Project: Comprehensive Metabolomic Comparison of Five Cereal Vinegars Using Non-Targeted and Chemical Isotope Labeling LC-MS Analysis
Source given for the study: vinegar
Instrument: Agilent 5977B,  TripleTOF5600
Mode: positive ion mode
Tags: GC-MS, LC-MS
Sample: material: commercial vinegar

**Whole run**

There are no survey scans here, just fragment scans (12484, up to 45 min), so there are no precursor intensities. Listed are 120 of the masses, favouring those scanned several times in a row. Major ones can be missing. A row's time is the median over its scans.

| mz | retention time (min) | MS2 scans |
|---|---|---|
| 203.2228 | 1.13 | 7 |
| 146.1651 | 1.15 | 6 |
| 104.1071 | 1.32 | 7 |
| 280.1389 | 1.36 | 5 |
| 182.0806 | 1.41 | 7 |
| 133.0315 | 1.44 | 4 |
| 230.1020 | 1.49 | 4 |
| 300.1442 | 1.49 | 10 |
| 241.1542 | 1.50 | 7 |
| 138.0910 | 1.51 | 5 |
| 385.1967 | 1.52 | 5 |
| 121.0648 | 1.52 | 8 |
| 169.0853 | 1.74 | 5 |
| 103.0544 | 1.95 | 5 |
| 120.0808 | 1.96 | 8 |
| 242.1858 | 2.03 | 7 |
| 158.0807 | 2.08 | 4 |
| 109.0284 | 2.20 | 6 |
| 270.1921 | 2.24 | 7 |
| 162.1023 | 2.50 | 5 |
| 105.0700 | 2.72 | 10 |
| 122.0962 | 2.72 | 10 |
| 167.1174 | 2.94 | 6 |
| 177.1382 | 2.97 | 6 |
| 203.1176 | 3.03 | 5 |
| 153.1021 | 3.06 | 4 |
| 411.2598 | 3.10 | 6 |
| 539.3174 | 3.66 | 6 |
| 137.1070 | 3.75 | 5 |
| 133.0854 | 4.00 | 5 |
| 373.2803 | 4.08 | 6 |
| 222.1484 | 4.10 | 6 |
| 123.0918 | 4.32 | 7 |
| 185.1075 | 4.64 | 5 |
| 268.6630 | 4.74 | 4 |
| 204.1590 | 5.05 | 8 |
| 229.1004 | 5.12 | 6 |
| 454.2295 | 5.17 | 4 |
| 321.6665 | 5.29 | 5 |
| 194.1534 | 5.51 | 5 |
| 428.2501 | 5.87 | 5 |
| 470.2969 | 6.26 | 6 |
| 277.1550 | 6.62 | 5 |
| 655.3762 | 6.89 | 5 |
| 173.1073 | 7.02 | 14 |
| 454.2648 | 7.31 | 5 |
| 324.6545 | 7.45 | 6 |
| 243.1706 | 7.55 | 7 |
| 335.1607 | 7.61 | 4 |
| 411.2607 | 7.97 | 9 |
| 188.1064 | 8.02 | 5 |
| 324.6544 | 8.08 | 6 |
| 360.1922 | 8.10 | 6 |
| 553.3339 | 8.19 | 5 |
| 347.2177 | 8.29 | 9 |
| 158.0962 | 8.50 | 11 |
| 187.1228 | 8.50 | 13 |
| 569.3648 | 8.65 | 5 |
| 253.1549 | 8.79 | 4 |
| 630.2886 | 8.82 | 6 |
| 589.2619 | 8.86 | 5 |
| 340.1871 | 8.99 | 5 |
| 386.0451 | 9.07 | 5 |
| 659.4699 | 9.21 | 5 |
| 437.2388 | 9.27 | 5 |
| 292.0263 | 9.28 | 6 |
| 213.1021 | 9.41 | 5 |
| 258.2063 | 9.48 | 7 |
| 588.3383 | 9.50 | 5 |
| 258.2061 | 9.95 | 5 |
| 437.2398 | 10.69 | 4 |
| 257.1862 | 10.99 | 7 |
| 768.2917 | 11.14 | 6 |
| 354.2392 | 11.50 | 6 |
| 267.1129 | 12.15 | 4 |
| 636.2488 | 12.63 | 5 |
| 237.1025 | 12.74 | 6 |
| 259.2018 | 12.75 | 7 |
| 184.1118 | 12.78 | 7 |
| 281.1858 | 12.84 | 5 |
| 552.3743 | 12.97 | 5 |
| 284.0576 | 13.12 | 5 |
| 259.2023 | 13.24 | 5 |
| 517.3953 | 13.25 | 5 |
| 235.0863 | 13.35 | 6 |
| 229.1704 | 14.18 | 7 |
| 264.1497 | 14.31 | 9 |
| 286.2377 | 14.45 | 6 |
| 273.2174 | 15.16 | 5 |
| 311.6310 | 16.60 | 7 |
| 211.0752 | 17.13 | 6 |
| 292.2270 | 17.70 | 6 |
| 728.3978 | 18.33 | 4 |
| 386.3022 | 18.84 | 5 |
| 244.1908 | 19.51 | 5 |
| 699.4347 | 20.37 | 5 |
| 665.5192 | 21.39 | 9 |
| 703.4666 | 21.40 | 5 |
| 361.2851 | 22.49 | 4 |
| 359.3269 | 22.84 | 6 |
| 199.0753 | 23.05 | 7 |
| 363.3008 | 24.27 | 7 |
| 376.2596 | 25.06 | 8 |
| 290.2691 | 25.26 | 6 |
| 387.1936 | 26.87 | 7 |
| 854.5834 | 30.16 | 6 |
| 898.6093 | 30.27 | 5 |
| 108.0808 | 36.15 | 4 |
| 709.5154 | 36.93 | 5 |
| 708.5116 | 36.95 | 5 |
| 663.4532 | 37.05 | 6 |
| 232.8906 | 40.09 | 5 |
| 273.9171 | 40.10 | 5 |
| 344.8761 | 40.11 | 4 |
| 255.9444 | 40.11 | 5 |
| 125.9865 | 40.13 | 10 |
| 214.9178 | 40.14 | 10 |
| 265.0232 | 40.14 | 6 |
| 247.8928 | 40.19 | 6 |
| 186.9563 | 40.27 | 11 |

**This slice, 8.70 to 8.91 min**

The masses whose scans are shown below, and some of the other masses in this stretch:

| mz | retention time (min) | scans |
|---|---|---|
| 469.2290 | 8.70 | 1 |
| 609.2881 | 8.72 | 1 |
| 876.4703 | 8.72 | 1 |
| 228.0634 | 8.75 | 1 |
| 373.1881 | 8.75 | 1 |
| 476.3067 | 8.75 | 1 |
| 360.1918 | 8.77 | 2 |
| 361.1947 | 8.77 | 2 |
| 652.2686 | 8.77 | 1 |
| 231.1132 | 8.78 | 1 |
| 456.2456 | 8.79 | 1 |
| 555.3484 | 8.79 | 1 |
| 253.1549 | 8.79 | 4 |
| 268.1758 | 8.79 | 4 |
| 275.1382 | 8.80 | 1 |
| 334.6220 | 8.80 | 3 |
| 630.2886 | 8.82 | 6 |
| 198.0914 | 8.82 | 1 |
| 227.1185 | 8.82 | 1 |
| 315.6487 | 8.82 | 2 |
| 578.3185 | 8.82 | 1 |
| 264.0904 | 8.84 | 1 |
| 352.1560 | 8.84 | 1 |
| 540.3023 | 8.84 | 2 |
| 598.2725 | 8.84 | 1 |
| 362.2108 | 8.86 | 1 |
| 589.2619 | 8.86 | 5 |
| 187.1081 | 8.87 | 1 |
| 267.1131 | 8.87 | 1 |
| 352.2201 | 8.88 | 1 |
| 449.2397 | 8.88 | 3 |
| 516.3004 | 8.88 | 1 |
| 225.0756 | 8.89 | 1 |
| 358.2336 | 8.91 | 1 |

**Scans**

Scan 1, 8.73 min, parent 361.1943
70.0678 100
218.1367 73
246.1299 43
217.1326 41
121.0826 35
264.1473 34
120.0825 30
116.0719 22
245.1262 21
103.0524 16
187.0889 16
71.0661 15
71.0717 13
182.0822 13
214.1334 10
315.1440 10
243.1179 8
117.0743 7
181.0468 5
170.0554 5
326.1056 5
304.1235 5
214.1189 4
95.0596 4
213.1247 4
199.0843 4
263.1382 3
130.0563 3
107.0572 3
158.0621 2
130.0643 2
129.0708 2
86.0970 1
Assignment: Ion formula C19H26N3O4+; adduct and structure open. The selected precursor is its M+1 isotope peak.

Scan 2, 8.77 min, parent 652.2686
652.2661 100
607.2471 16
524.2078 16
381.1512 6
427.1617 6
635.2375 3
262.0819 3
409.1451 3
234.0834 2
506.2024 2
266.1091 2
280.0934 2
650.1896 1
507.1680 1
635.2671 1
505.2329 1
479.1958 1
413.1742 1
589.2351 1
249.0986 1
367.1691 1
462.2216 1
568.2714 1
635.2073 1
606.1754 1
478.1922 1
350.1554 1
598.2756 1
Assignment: Tentatively NC(=O)CCC(NC(=O)C1CCCN1C(=O)C(Cc1ccccc1)NC(=O)C(CCC(N)=O)NC(=O)C1CCC(=O)N1)C(=O)O or a related isomer (C29H39N7O9, [M+Na]+). Another ion of the same compound would help confirm this. Estimated probability 0.66.
Peaks:
- 589.2351 = C28H34N6NaO7+ (CH5NO2 lost)
- 607.2471 = C28H36N6NaO8+ (CH3NO lost)
- 652.2661 = C29H39N7NaO9+ (precursor)

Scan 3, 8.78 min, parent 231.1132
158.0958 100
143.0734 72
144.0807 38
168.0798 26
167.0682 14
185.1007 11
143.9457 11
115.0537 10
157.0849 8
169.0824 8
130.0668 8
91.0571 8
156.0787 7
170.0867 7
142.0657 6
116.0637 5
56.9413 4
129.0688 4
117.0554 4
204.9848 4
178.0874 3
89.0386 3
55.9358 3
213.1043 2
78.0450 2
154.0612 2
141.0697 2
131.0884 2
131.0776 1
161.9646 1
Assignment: [M+H]+ of C13H14N2O2; probably Tetrahydroharman-3-carboxylic acid, CC1NC(C(=O)O)Cc2c1[nH]c1ccccc21 or a near isomer. Estimated probability 0.82.
Peaks:
- 115.0537 = C9H7+
- 129.0688 = C10H9+
- 142.0657 = C10H8N+ (C3H7NO2 lost)
- 143.0734 = C10H9N+•
- 144.0807 = C10H10N+ (C3H5NO2 lost)
- 158.0958 = C11H12N+ (C2H3NO2 lost)
- 168.0798 = C12H10N+ (CH5NO2 lost)
Ranked candidates for C13H14N2O2 [M+H]+:
- Tetrahydroharman-3-carboxylic acid, CC1NC(C(=O)O)Cc2c1[nH]c1ccccc21 0.41
- something else 0.59

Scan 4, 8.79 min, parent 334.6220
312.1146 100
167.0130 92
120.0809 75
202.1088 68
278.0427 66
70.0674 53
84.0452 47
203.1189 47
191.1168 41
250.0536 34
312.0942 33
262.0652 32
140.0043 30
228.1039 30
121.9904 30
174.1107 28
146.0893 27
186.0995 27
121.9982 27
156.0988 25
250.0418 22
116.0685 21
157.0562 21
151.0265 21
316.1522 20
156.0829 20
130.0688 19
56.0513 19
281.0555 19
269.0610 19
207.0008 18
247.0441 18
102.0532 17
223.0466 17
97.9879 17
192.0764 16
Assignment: Small ions: 120.0809 C8H10N+, 84.0452 C4H6NO+.

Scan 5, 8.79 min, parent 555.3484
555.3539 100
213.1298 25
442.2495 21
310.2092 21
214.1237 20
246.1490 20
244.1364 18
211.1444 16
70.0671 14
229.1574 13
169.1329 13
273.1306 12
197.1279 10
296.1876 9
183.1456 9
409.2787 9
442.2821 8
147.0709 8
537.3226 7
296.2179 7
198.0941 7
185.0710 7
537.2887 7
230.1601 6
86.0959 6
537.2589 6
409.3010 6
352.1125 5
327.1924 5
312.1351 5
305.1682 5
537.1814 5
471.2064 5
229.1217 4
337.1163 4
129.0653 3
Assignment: Tentative composition C26H47N6O7+. Estimated probability 0.54.
Peaks:
- 86.0959 = C5H12N+
- 129.0653 = C5H9N2O2+
- 169.1329 = C9H17N2O+
- 185.0710 = C11H9N2O+
- 197.1279 = C10H17N2O2+
- 211.1444 = C11H19N2O2+
- 214.1237 = C14H16NO+
- 229.1217 = C15H17O2+
- 246.1490 = C15H20NO2+
- 273.1306 = C9H17N6O4+
- 296.2179 = C12H30N3O5+
- 310.2092 = C11H28N5O5+
- 327.1924 = C16H27N2O5+
- 337.1163 = C16H19NO7+•
- 409.3010 = C18H41N4O6+
- 555.3539 = C26H47N6O7+ (precursor)

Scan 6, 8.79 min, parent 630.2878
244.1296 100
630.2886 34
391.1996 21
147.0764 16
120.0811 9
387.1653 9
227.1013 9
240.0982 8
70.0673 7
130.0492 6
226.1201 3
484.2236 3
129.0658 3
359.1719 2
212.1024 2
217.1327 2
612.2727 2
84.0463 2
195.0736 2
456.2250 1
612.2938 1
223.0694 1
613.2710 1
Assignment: Appears at about the same time as scan 2, and together they fit one molecule, C29H39N7O9, as [M+Na]+ there and [M+H]+ here. [M+H]+ of C29H39N7O9; probably NC(=O)CCC(NC(=O)C1CCCN1C(=O)C(Cc1ccccc1)NC(=O)C(CCC(N)=O)NC(=O)C1CCC(=O)N1)C(=O)O or a near isomer. Estimated probability 0.72.
Peaks:
- 120.0811 = C8H10N+
- 130.0492 = C5H8NO3+
- 147.0764 = C5H11N2O3+
- 630.2886 = C29H40N7O9+ (precursor)

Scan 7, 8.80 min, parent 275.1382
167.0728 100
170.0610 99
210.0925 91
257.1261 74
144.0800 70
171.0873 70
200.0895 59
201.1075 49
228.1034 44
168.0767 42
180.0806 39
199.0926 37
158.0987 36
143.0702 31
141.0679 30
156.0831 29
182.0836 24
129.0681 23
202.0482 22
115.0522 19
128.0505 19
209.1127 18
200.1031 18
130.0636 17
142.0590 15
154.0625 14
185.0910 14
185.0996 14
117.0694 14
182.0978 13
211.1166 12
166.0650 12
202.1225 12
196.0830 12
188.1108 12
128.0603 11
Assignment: Likely formula C15H18N2O3 ([M+H]+, ion C15H19N2O3+). Estimated probability 0.77.
Peaks:
- 117.0694 = C9H9+
- 128.0505 = C9H6N+
- 143.0702 = C7H11O3+
- 144.0800 = C10H10N+
- 154.0625 = C8H10O3+•
- 166.0650 = C12H8N+
- 167.0728 = C12H9N+•
- 170.0610 = C11H8NO+
- 180.0806 = C13H10N+
- 182.0836 = C12H10N2+•
- 182.0978 = C13H12N+ (C2H7NO3 lost)
- 185.0910 = C8H13N2O3+ (C7H6 lost)
- 196.0830 = C9H12N2O3+•
- 202.1225 = C13H16NO+ (C2H3NO2 lost)
- 210.0925 = C14H12NO+
- 228.1034 = C14H14NO2+ (CH5NO lost)

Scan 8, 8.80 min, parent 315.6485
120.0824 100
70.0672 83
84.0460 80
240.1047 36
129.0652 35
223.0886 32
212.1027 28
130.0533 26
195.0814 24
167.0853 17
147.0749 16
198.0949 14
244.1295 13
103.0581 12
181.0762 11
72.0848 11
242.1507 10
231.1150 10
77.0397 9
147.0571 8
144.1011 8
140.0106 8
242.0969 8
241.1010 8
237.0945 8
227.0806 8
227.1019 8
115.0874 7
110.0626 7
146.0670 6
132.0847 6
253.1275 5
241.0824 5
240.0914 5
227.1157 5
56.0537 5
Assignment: Small ions: 115.0874 C5H11N2O+, 77.0397 C6H5+.

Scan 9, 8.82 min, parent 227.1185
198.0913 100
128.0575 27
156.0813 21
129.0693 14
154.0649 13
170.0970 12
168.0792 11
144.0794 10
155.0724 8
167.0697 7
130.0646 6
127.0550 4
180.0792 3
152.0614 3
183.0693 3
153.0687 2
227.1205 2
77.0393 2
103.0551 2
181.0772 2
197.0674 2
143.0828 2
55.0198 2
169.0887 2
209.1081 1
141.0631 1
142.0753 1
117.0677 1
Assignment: Ion formula C14H15N2O+; adduct and structure open. Estimated probability 1.00.
Peaks:
- 127.0550 = C10H7+
- 129.0693 = C10H9+ (C4H6N2O lost)
- 154.0649 = C11H8N+ (C3H7NO lost)
- 156.0813 = C11H10N+ (C3H5NO lost)
- 170.0970 = C12H12N+ (C2H3NO lost)
- 198.0913 = C13H12NO+ (CH3N lost)
- 227.1205 = C14H15N2O+ (precursor)

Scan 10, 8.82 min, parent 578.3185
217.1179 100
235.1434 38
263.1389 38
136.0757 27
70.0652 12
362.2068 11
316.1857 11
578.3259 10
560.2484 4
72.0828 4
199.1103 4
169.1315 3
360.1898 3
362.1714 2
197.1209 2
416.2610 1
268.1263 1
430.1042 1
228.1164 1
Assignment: Likely formula C28H43N5O8 ([M+H]+, ion C28H44N5O8+). Estimated probability 0.98.
Peaks:
- 70.0652 = C4H8N+
- 136.0757 = C8H10NO+
- 217.1179 = C9H17N2O4+
- 235.1434 = C13H19N2O2+
- 263.1389 = C14H19N2O3+
- 316.1857 = C14H26N3O5+
- 362.2068 = C19H28N3O4+
Ranked candidates for C28H43N5O8 [M+H]+:
- CC(C)C(NC(=O)C(N)Cc1ccc(O)cc1)C(=O)NC(C(=O)N1CCCC1C(=O)NC(C(=O)O)C(C)O)C(C)C (in silico) 0.16
- something else 0.84

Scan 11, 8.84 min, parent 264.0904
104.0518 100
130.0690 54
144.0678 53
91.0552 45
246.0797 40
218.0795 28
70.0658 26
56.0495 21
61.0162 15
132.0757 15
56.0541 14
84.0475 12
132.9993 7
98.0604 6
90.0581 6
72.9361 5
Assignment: Neutral losses: H2O to 246.0797. Small ions: 91.0552 C7H7+, 70.0658 C4H8N+, 56.0495 C3H6N+.

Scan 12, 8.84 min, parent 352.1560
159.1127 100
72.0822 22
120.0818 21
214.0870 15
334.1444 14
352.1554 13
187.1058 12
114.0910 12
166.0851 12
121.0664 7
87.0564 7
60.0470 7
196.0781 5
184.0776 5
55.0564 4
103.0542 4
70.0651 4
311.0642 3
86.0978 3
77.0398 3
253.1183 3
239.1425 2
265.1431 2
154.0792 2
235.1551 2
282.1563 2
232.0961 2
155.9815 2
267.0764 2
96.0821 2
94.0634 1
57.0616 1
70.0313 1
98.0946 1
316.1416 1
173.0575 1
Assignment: Neutral losses: H2O to 334.1444. Small ions: 120.0818 C8H10N+, 87.0564 C3H7N2O+.

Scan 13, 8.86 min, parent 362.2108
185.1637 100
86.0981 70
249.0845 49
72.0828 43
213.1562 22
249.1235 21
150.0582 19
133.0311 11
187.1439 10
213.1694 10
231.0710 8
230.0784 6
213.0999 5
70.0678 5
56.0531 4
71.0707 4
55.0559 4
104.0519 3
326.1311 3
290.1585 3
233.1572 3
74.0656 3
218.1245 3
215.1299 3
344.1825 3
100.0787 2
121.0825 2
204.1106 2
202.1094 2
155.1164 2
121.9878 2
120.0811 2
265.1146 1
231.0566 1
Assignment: Likely formula C16H31N3O4S ([M+H]+, ion C16H32N3O4S+).

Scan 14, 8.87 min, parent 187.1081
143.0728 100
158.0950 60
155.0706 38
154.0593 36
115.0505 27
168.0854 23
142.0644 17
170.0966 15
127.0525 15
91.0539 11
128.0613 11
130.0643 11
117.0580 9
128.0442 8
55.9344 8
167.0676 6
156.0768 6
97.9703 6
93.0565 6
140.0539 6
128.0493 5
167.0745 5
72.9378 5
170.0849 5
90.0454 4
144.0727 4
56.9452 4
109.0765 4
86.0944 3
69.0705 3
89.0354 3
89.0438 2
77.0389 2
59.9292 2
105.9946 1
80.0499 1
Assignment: Tentative composition C8H15N2O3+. May be an in-source fragment. Much of the strong signal is not assigned to this ion.

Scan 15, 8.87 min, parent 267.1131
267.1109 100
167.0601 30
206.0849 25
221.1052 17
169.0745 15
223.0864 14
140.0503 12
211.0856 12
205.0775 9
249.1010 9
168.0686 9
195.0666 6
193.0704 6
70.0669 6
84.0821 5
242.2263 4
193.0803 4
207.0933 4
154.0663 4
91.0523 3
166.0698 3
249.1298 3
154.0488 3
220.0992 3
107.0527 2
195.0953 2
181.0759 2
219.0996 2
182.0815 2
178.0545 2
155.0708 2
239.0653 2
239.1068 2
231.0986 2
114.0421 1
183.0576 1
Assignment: Likely formula C16H14N2O2 ([M+H]+, ion C16H15N2O2+). Estimated probability 0.93.
Peaks:
- 140.0503 = C10H6N+
- 154.0663 = C11H8N+
- 167.0601 = C11H7N2+
- 168.0686 = C11H8N2+•
- 181.0759 = C12H9N2+ (C4H6O2 lost)
- 195.0666 = C13H9NO+•
- 205.0775 = C14H9N2+ (C2H6O2 lost)
- 206.0849 = C14H10N2+•
- 207.0933 = C14H11N2+ (C2H4O2 lost)
- 211.0856 = C13H11N2O+ (C3H4O lost)
- 223.0864 = C14H11N2O+ (C2H4O lost)
- 249.1010 = C16H13N2O+ (H2O lost)
- 267.1109 = C16H15N2O2+ (precursor)
Ranked candidates:
- Fusarindole D, O=C(CCC(O)CO)c1nccc2c1[nH]c1ccccc12 as [M+H-H2O]+ 0.11
- CC(=O)CCC(=O)c1nccc2c1[nH]c1ccccc12 as [M+H]+ (in silico) 0.10
- CC(O)C1Cc2nccc3c4ccccc4n(c23)C1=O as [M+H]+ 0.03
- something else 0.76

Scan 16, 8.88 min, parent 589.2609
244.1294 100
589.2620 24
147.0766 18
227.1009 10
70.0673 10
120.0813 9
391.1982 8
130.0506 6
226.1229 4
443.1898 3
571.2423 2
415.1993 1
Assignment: [M+H]+ of C27H36N6O9; probably NC(=O)CCC(NC(=O)C1CCCN1C(=O)C(Cc1ccccc1)NC(=O)C(CO)NC(=O)C1CCC(=O)N1)C(=O)O or a near isomer. Estimated probability 0.75.
Peaks:
- 120.0813 = C8H10N+
- 130.0506 = C5H8NO3+
- 147.0766 = C5H11N2O3+
- 244.1294 = C10H18N3O4+
- 589.2620 = C27H37N6O9+ (precursor)

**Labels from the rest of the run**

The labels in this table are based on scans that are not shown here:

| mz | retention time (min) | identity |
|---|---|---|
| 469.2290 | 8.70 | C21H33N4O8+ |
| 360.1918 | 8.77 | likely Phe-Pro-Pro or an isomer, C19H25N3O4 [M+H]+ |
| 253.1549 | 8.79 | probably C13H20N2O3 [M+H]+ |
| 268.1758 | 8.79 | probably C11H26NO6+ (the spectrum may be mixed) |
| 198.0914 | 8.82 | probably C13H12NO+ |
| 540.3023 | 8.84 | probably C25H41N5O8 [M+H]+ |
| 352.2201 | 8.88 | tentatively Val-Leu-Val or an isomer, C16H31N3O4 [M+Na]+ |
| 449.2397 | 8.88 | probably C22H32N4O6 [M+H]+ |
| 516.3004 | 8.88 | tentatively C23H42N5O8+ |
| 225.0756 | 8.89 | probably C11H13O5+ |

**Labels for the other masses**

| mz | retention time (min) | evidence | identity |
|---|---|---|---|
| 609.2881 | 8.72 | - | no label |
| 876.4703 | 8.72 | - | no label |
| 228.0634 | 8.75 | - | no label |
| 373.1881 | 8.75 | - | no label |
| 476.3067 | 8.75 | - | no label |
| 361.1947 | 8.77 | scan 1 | perhaps an isotope peak of C19H26N3O4+ |
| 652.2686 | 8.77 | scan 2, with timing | probably [M+Na]+ of the molecule that gives 630.2886 (C29H39N7O9) |
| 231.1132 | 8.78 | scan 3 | likely Tetrahydroharman-3-carboxylic acid or an isomer, C13H14N2O2 [M+H]+ |
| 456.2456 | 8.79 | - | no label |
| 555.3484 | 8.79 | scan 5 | tentatively C26H47N6O7+ |
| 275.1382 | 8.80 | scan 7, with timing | probably C15H18N2O3 [M+H]+, though it may just be [M+Na]+ of the molecule that gives 253.1549 (C13H20N2O3) |
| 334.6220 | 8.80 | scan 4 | no label |
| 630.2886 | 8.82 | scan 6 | likely NC(=O)CCC(NC(=O)C1CCCN1C(=O)C(Cc1ccccc1)NC(=O)C(CCC(N)=O)NC(=O)C1CCC(=O)N1)C(=O)O or an isomer, C29H39N7O9 [M+H]+ |
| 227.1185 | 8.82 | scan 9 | C14H15N2O+ |
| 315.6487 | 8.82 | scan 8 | no label |
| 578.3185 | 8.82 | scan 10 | probably C28H43N5O8 [M+H]+ |
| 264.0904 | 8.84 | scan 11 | no label |
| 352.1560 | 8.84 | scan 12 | no label |
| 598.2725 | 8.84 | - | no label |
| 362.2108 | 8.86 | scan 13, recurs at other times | probably C16H31N3O4S [M+H]+ (perhaps background, or a peak's tail) |
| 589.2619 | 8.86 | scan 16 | likely NC(=O)CCC(NC(=O)C1CCCN1C(=O)C(Cc1ccccc1)NC(=O)C(CO)NC(=O)C1CCC(=O)N1)C(=O)O or an isomer, C27H36N6O9 [M+H]+ |
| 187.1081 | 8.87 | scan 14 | tentatively C8H15N2O3+ (the spectrum may be mixed) |
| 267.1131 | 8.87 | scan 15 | probably C16H14N2O2 [M+H]+ |
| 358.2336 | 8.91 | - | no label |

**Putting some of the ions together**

- At 8.82 min, 2 masses probably come from one molecule, likely NC(=O)CCC(NC(=O)C1CCCN1C(=O)C(Cc1ccccc1)NC(=O)C(CCC(N)=O)NC(=O)C1CCC(=O)N1)C(=O)O or an isomer (C29H39N7O9): 630.2886 [M+H]+ and 652.2686 [M+Na]+.